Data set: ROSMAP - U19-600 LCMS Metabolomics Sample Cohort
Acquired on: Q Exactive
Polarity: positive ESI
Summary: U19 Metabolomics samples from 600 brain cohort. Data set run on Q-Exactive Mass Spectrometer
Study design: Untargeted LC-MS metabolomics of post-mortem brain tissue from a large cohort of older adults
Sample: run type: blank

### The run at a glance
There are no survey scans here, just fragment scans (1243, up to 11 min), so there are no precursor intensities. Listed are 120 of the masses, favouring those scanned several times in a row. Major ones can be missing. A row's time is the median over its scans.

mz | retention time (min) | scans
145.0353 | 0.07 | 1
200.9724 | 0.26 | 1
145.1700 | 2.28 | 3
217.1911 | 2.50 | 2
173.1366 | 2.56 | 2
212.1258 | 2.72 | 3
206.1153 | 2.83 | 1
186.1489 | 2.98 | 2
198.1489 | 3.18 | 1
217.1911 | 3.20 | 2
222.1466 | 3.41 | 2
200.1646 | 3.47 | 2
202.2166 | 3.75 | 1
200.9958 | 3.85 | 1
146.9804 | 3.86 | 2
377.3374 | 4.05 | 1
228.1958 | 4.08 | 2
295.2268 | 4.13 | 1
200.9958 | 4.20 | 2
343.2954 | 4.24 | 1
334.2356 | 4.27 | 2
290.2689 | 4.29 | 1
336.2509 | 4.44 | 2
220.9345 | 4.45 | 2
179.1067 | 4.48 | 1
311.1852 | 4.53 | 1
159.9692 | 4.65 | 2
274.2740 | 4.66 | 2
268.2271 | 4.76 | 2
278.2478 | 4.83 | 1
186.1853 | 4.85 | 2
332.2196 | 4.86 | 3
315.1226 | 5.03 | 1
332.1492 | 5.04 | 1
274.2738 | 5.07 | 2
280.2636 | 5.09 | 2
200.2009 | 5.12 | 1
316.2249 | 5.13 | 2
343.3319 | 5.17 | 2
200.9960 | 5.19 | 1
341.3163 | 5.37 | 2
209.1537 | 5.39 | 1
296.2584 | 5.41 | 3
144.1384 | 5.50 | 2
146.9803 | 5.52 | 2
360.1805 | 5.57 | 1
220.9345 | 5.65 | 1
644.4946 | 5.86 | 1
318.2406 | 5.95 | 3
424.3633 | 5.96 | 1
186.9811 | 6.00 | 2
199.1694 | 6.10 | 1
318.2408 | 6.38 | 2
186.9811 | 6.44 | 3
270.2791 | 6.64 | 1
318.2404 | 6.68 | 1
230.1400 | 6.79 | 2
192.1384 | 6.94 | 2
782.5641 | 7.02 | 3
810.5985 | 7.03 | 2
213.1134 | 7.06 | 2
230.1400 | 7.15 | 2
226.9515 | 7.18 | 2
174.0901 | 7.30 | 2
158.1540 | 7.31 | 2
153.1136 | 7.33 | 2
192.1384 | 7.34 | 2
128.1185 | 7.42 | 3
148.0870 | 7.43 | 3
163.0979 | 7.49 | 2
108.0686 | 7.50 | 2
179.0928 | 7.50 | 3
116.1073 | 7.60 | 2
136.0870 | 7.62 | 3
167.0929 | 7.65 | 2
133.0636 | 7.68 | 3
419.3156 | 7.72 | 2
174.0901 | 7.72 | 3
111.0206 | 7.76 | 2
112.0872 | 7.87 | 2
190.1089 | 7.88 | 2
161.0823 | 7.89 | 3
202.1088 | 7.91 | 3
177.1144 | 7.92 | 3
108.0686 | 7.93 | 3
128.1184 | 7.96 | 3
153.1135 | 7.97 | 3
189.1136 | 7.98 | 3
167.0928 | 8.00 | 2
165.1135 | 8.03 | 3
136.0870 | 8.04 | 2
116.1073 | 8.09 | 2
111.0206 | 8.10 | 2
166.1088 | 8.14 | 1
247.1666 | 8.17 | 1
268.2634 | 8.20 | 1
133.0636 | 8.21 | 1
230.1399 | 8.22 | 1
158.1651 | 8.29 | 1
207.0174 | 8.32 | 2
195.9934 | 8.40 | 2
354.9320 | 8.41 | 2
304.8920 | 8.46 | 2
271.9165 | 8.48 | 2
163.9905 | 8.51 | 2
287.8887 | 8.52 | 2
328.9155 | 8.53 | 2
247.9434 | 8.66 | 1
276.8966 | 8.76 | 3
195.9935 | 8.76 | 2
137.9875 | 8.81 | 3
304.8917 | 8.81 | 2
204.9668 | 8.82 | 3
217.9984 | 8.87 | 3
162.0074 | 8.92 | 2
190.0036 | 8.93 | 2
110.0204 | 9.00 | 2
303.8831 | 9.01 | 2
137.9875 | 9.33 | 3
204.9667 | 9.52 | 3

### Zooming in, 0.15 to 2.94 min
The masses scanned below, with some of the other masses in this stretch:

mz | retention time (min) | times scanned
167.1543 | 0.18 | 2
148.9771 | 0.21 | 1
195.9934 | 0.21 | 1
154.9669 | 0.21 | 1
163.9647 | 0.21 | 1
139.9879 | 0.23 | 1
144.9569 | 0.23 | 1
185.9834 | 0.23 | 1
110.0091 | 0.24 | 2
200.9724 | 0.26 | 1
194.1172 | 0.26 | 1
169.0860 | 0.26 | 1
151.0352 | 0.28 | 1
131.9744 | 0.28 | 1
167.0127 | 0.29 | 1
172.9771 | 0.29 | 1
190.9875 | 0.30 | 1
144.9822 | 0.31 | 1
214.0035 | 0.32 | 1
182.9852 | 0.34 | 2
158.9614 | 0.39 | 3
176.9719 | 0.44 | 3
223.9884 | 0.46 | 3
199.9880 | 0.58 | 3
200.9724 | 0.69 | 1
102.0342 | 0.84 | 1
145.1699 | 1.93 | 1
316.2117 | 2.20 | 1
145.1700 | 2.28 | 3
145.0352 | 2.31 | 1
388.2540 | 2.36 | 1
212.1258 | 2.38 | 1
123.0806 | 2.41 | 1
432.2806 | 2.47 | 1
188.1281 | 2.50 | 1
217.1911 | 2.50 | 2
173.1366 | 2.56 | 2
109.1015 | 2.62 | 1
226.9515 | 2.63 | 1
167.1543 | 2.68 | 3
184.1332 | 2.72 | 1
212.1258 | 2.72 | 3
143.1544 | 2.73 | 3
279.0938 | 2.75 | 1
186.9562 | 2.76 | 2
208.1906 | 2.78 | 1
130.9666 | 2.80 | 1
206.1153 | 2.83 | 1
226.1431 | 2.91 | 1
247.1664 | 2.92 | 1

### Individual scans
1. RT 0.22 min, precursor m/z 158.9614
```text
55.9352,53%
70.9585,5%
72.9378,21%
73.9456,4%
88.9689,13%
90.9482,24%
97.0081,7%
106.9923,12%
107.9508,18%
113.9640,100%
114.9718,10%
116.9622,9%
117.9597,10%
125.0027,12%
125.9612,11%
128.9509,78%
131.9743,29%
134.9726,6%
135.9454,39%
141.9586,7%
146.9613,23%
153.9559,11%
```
Reads as salt cluster ion. (p = 0.80)

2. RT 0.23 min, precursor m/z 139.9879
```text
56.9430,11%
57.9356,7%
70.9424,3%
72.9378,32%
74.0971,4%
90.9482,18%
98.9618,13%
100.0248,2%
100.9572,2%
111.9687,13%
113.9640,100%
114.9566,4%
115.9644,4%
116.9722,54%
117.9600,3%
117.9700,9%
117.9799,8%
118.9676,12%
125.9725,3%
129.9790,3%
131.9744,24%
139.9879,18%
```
Reads as inorganic or metal-containing ion. (p = 0.80)

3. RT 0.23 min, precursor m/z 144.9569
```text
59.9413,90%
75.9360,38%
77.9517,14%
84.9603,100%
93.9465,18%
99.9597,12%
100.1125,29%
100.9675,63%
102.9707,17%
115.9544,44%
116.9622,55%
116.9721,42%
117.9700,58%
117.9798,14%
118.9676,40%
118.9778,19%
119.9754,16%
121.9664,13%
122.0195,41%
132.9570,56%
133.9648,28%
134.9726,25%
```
Reads as inorganic or metal-containing ion. (p = 0.80)

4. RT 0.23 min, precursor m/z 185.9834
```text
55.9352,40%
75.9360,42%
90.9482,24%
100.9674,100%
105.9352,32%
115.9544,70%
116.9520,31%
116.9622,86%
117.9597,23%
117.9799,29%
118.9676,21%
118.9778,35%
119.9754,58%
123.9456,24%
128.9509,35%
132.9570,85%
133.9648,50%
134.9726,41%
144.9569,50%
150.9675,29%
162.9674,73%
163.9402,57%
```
Reads as inorganic or metal-containing ion. (p = 0.80)

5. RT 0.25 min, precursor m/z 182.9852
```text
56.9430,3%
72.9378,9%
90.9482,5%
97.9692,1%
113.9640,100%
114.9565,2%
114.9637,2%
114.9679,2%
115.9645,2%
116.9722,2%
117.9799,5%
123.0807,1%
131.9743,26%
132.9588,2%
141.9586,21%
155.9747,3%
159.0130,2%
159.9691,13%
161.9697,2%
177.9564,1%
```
Reads as inorganic or metal-containing ion. (p = 0.80)

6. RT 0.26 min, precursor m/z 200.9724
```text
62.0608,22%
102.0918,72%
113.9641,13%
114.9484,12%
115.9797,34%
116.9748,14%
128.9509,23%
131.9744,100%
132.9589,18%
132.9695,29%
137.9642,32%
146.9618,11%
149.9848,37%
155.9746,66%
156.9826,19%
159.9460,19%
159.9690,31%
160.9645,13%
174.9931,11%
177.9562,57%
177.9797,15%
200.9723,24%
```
Reads as inorganic or metal-containing ion. (p = 0.80)

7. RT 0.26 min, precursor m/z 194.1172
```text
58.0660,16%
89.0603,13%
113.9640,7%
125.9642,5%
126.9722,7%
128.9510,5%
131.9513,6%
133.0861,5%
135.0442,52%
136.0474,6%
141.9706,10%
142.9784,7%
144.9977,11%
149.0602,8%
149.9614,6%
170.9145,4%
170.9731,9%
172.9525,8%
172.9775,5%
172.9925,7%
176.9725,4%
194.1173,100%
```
Ion C11H16NO2+, likely [M+H]+ of C11H15NO2; structure open. (p = 0.83).
Peaks: m/z 194.1173 precursor | m/z 149.0602 C9H9O2+ loss of C2H7N | m/z 135.0442 C8H7O2+ loss of C3H9N | m/z 58.0660 C3H8N+

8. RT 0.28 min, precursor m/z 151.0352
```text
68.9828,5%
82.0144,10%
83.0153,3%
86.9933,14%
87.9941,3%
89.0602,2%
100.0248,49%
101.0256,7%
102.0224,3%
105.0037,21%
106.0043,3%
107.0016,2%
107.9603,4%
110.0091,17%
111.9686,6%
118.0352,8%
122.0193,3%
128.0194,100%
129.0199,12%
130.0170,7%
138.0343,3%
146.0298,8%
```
Reads as magnesium adduct ion (MgC5H7N2O2+). (p = 0.79)

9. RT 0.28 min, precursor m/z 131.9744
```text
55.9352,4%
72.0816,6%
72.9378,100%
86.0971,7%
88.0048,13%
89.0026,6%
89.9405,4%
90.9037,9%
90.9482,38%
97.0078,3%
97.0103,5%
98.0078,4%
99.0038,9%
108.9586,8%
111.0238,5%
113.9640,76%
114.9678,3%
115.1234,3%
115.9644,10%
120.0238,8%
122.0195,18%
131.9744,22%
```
Reads as iron adduct ion (FeC2H6NO2+). (p = 0.97)

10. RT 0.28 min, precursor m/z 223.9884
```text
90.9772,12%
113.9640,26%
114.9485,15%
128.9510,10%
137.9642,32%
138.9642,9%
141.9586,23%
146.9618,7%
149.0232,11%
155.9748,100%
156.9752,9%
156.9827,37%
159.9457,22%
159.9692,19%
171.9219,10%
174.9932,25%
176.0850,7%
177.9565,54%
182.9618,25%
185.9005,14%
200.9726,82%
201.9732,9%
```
Reads as inorganic or metal-containing ion. (p = 0.80)

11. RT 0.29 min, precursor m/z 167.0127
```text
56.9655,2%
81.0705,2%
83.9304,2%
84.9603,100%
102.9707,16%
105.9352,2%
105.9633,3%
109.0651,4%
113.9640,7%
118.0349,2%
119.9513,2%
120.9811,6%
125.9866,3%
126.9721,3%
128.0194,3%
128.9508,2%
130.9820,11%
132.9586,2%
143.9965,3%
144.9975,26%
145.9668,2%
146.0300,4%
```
Reads as inorganic or metal-containing ion. (p = 0.80)

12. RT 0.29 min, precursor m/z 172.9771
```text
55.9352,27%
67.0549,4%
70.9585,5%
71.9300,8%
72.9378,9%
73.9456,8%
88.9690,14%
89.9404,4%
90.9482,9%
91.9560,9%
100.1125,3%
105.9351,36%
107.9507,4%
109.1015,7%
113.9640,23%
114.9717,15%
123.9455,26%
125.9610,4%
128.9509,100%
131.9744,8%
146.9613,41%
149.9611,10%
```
Reads as inorganic or metal-containing ion. (p = 0.80)

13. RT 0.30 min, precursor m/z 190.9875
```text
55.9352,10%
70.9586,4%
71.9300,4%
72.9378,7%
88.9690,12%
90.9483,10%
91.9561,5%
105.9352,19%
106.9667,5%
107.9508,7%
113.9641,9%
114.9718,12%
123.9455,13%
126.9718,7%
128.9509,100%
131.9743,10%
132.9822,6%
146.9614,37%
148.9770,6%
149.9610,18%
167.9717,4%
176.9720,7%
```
Reads as inorganic or metal-containing ion. (p = 0.80)

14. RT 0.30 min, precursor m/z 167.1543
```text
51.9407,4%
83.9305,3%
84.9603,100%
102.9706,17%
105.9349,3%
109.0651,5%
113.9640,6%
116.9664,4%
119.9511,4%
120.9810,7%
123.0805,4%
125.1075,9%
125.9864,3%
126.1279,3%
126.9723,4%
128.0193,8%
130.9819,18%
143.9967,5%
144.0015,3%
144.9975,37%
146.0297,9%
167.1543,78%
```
Tentative composition C10H19N2+. The call may need more than this one scan. Much of the strong signal is not assigned to this ion.

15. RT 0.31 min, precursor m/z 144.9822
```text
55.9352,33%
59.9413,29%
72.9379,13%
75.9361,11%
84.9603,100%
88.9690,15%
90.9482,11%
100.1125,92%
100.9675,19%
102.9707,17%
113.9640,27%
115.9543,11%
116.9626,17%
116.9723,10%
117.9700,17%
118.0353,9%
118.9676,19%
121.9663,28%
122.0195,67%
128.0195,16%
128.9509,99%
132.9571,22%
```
Reads as inorganic or metal-containing ion. (p = 0.80)

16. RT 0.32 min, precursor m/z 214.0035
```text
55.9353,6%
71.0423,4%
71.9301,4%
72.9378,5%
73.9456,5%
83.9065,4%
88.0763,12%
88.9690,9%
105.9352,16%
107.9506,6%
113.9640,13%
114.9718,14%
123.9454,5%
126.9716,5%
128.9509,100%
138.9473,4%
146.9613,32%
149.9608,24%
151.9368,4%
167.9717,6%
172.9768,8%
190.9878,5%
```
Reads as inorganic or metal-containing ion. (p = 0.80)

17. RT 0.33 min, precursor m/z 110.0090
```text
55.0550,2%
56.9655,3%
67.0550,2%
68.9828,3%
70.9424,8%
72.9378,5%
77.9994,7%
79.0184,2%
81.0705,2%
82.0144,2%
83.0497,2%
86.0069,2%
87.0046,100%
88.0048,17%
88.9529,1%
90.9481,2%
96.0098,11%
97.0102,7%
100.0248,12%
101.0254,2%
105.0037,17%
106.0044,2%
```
Reads as magnesium adduct ion (MgC3H4NO2+). (p = 0.94)

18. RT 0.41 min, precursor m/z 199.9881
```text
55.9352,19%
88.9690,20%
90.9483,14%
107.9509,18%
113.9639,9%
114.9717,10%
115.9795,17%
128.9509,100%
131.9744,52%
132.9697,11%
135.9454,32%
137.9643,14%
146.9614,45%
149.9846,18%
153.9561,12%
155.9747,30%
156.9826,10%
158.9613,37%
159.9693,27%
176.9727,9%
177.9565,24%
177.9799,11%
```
Reads as inorganic or metal-containing ion. (p = 0.80)

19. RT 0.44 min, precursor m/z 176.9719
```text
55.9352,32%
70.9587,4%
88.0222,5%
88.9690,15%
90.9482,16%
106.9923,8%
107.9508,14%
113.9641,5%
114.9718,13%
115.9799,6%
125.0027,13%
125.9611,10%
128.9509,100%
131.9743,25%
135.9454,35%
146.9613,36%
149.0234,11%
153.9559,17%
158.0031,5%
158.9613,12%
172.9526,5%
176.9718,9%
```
Reads as inorganic or metal-containing ion. (p = 0.80)

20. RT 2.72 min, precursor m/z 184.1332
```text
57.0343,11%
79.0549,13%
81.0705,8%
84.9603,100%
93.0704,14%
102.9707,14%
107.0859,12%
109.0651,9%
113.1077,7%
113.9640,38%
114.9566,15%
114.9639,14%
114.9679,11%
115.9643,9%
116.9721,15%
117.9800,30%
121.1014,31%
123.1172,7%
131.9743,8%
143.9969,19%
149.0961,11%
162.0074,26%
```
Ion C10H18NO2+, likely [M+NH4]+ of C10H14O2; structure open. Much of the strong signal is not assigned to this ion.

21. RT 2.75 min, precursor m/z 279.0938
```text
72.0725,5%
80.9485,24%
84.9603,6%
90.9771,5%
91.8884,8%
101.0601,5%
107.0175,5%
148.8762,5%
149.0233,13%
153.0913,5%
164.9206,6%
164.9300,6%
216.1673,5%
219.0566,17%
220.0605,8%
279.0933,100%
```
Ion formula C18H16OP+; adduct and structure open. This scan alone may not settle the call.

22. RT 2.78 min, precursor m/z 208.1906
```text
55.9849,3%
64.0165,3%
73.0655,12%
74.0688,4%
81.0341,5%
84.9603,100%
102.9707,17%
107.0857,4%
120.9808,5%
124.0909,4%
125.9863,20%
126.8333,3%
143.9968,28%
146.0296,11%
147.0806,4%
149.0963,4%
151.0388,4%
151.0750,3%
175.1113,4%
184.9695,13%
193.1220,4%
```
Tentative composition C10H26NO3+. This ion alone may not settle the call. Much of the strong signal is not assigned to this ion.

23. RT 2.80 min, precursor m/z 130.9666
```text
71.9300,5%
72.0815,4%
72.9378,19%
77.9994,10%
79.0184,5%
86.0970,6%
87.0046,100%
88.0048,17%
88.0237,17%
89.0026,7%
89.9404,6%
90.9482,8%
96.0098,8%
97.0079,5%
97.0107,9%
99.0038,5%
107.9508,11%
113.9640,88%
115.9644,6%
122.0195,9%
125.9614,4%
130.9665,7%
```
Reads as iron adduct ion (FeC2H5NO2+). This scan alone may not settle the call. (p = 0.95)

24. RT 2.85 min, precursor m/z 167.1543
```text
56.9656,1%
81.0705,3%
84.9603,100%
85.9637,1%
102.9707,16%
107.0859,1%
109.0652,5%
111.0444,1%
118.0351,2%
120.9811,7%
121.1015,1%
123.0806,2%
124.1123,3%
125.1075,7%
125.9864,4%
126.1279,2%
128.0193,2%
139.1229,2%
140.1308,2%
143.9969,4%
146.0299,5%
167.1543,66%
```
Tentative composition C10H19N2+. The call may need more than this one scan. Much of the strong signal is not assigned to this ion.

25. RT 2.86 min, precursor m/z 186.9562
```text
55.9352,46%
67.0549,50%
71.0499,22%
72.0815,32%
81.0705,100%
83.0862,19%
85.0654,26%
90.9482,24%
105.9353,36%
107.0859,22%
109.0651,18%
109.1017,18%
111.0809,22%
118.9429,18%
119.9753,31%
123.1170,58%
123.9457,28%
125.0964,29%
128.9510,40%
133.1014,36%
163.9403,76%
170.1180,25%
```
Reads as iron adduct ion (FeC4H5NO4+). (p = 0.88)

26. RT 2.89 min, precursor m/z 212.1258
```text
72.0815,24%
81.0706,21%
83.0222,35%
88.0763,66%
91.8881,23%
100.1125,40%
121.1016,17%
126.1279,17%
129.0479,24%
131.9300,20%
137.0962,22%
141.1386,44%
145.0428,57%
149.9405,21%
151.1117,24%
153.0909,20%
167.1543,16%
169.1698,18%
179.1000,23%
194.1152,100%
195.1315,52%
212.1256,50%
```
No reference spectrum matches. No formula scored well. Mass differences fit H2O to 194.1152. By mass alone: 126.1279 C8H16N+, 100.1125 C6H14N+, 88.0763 C4H10NO+, 72.0815 C4H10N+.

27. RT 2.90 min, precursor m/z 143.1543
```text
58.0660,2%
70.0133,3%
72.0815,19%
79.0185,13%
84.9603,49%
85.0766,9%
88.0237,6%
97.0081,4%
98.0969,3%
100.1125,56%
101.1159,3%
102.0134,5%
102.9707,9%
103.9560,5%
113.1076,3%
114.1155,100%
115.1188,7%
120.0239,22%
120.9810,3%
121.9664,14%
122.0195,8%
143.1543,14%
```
Ion C8H19N2+, likely [M+H]+ of C8H18N2; structure open. (p = 0.74).
Peaks: m/z 143.1543 precursor | m/z 100.1125 C6H14N+ loss of C2H5N | m/z 85.0766 C4H9N2+ loss of C4H10 | m/z 72.0815 C4H10N+ loss of C4H9N

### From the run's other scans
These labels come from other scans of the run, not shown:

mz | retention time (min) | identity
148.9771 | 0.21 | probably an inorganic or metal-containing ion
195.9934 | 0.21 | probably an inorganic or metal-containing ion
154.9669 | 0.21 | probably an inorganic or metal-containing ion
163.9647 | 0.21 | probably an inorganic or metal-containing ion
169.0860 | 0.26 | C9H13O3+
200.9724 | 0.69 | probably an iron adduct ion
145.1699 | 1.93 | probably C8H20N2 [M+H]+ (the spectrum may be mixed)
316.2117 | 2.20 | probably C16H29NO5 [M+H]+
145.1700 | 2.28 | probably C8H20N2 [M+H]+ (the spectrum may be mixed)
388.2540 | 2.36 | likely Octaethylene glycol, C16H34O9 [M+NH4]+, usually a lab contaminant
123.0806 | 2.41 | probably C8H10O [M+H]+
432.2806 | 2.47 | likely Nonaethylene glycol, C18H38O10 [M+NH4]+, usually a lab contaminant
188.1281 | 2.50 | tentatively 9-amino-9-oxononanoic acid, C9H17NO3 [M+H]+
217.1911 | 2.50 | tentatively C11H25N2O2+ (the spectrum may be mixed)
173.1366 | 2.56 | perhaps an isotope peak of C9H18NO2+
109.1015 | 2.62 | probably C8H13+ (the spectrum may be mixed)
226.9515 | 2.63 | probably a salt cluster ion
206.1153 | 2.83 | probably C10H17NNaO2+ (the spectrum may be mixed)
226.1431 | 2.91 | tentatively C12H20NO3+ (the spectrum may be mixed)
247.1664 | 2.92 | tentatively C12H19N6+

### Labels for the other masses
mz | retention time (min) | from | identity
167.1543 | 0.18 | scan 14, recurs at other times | tentatively C10H19N2+ (the spectrum may be mixed) (perhaps background, or a peak's tail)
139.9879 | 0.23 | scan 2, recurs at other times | probably an inorganic or metal-containing ion (perhaps background, or a peak's tail)
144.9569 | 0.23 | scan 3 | probably an inorganic or metal-containing ion
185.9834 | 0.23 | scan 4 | probably an inorganic or metal-containing ion
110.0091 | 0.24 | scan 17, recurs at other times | probably a magnesium adduct ion (perhaps background, or a peak's tail)
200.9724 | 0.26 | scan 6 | probably an inorganic or metal-containing ion
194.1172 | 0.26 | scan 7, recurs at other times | probably C11H15NO2 [M+H]+ (perhaps background, or a peak's tail)
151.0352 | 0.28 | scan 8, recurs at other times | probably a magnesium adduct ion (perhaps background, or a peak's tail)
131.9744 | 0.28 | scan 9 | probably an iron adduct ion
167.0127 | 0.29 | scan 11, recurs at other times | probably an inorganic or metal-containing ion (perhaps background, or a peak's tail)
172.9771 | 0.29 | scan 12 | probably an inorganic or metal-containing ion
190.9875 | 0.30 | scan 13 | probably an inorganic or metal-containing ion
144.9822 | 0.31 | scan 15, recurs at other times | probably an inorganic or metal-containing ion (perhaps background, or a peak's tail)
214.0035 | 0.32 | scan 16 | probably an inorganic or metal-containing ion
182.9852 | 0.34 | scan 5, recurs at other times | probably an inorganic or metal-containing ion (perhaps background, or a peak's tail)
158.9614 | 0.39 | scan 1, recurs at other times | probably a salt cluster ion (perhaps background, or a peak's tail)
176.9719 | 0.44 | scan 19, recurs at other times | probably an inorganic or metal-containing ion (perhaps background, or a peak's tail)
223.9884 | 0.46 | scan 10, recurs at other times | probably an inorganic or metal-containing ion (perhaps background, or a peak's tail)
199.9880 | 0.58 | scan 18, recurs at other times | probably an inorganic or metal-containing ion (perhaps background, or a peak's tail)
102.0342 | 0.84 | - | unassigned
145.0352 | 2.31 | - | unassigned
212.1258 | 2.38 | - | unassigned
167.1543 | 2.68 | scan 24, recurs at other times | tentatively C10H19N2+ (the spectrum may be mixed) (perhaps background, or a peak's tail)
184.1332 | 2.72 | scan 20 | probably C10H14O2 [M+NH4]+ (the spectrum may be mixed)
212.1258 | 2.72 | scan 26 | unassigned
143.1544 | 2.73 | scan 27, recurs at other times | probably C8H18N2 [M+H]+ (perhaps background, or a peak's tail)
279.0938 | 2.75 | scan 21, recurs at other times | probably C18H16OP+ (perhaps background, or a peak's tail)
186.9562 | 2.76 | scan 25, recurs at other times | probably an iron adduct ion (perhaps background, or a peak's tail)
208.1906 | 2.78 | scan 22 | tentatively C10H26NO3+ (the spectrum may be mixed)
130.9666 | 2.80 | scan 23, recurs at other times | probably an iron adduct ion (perhaps background, or a peak's tail)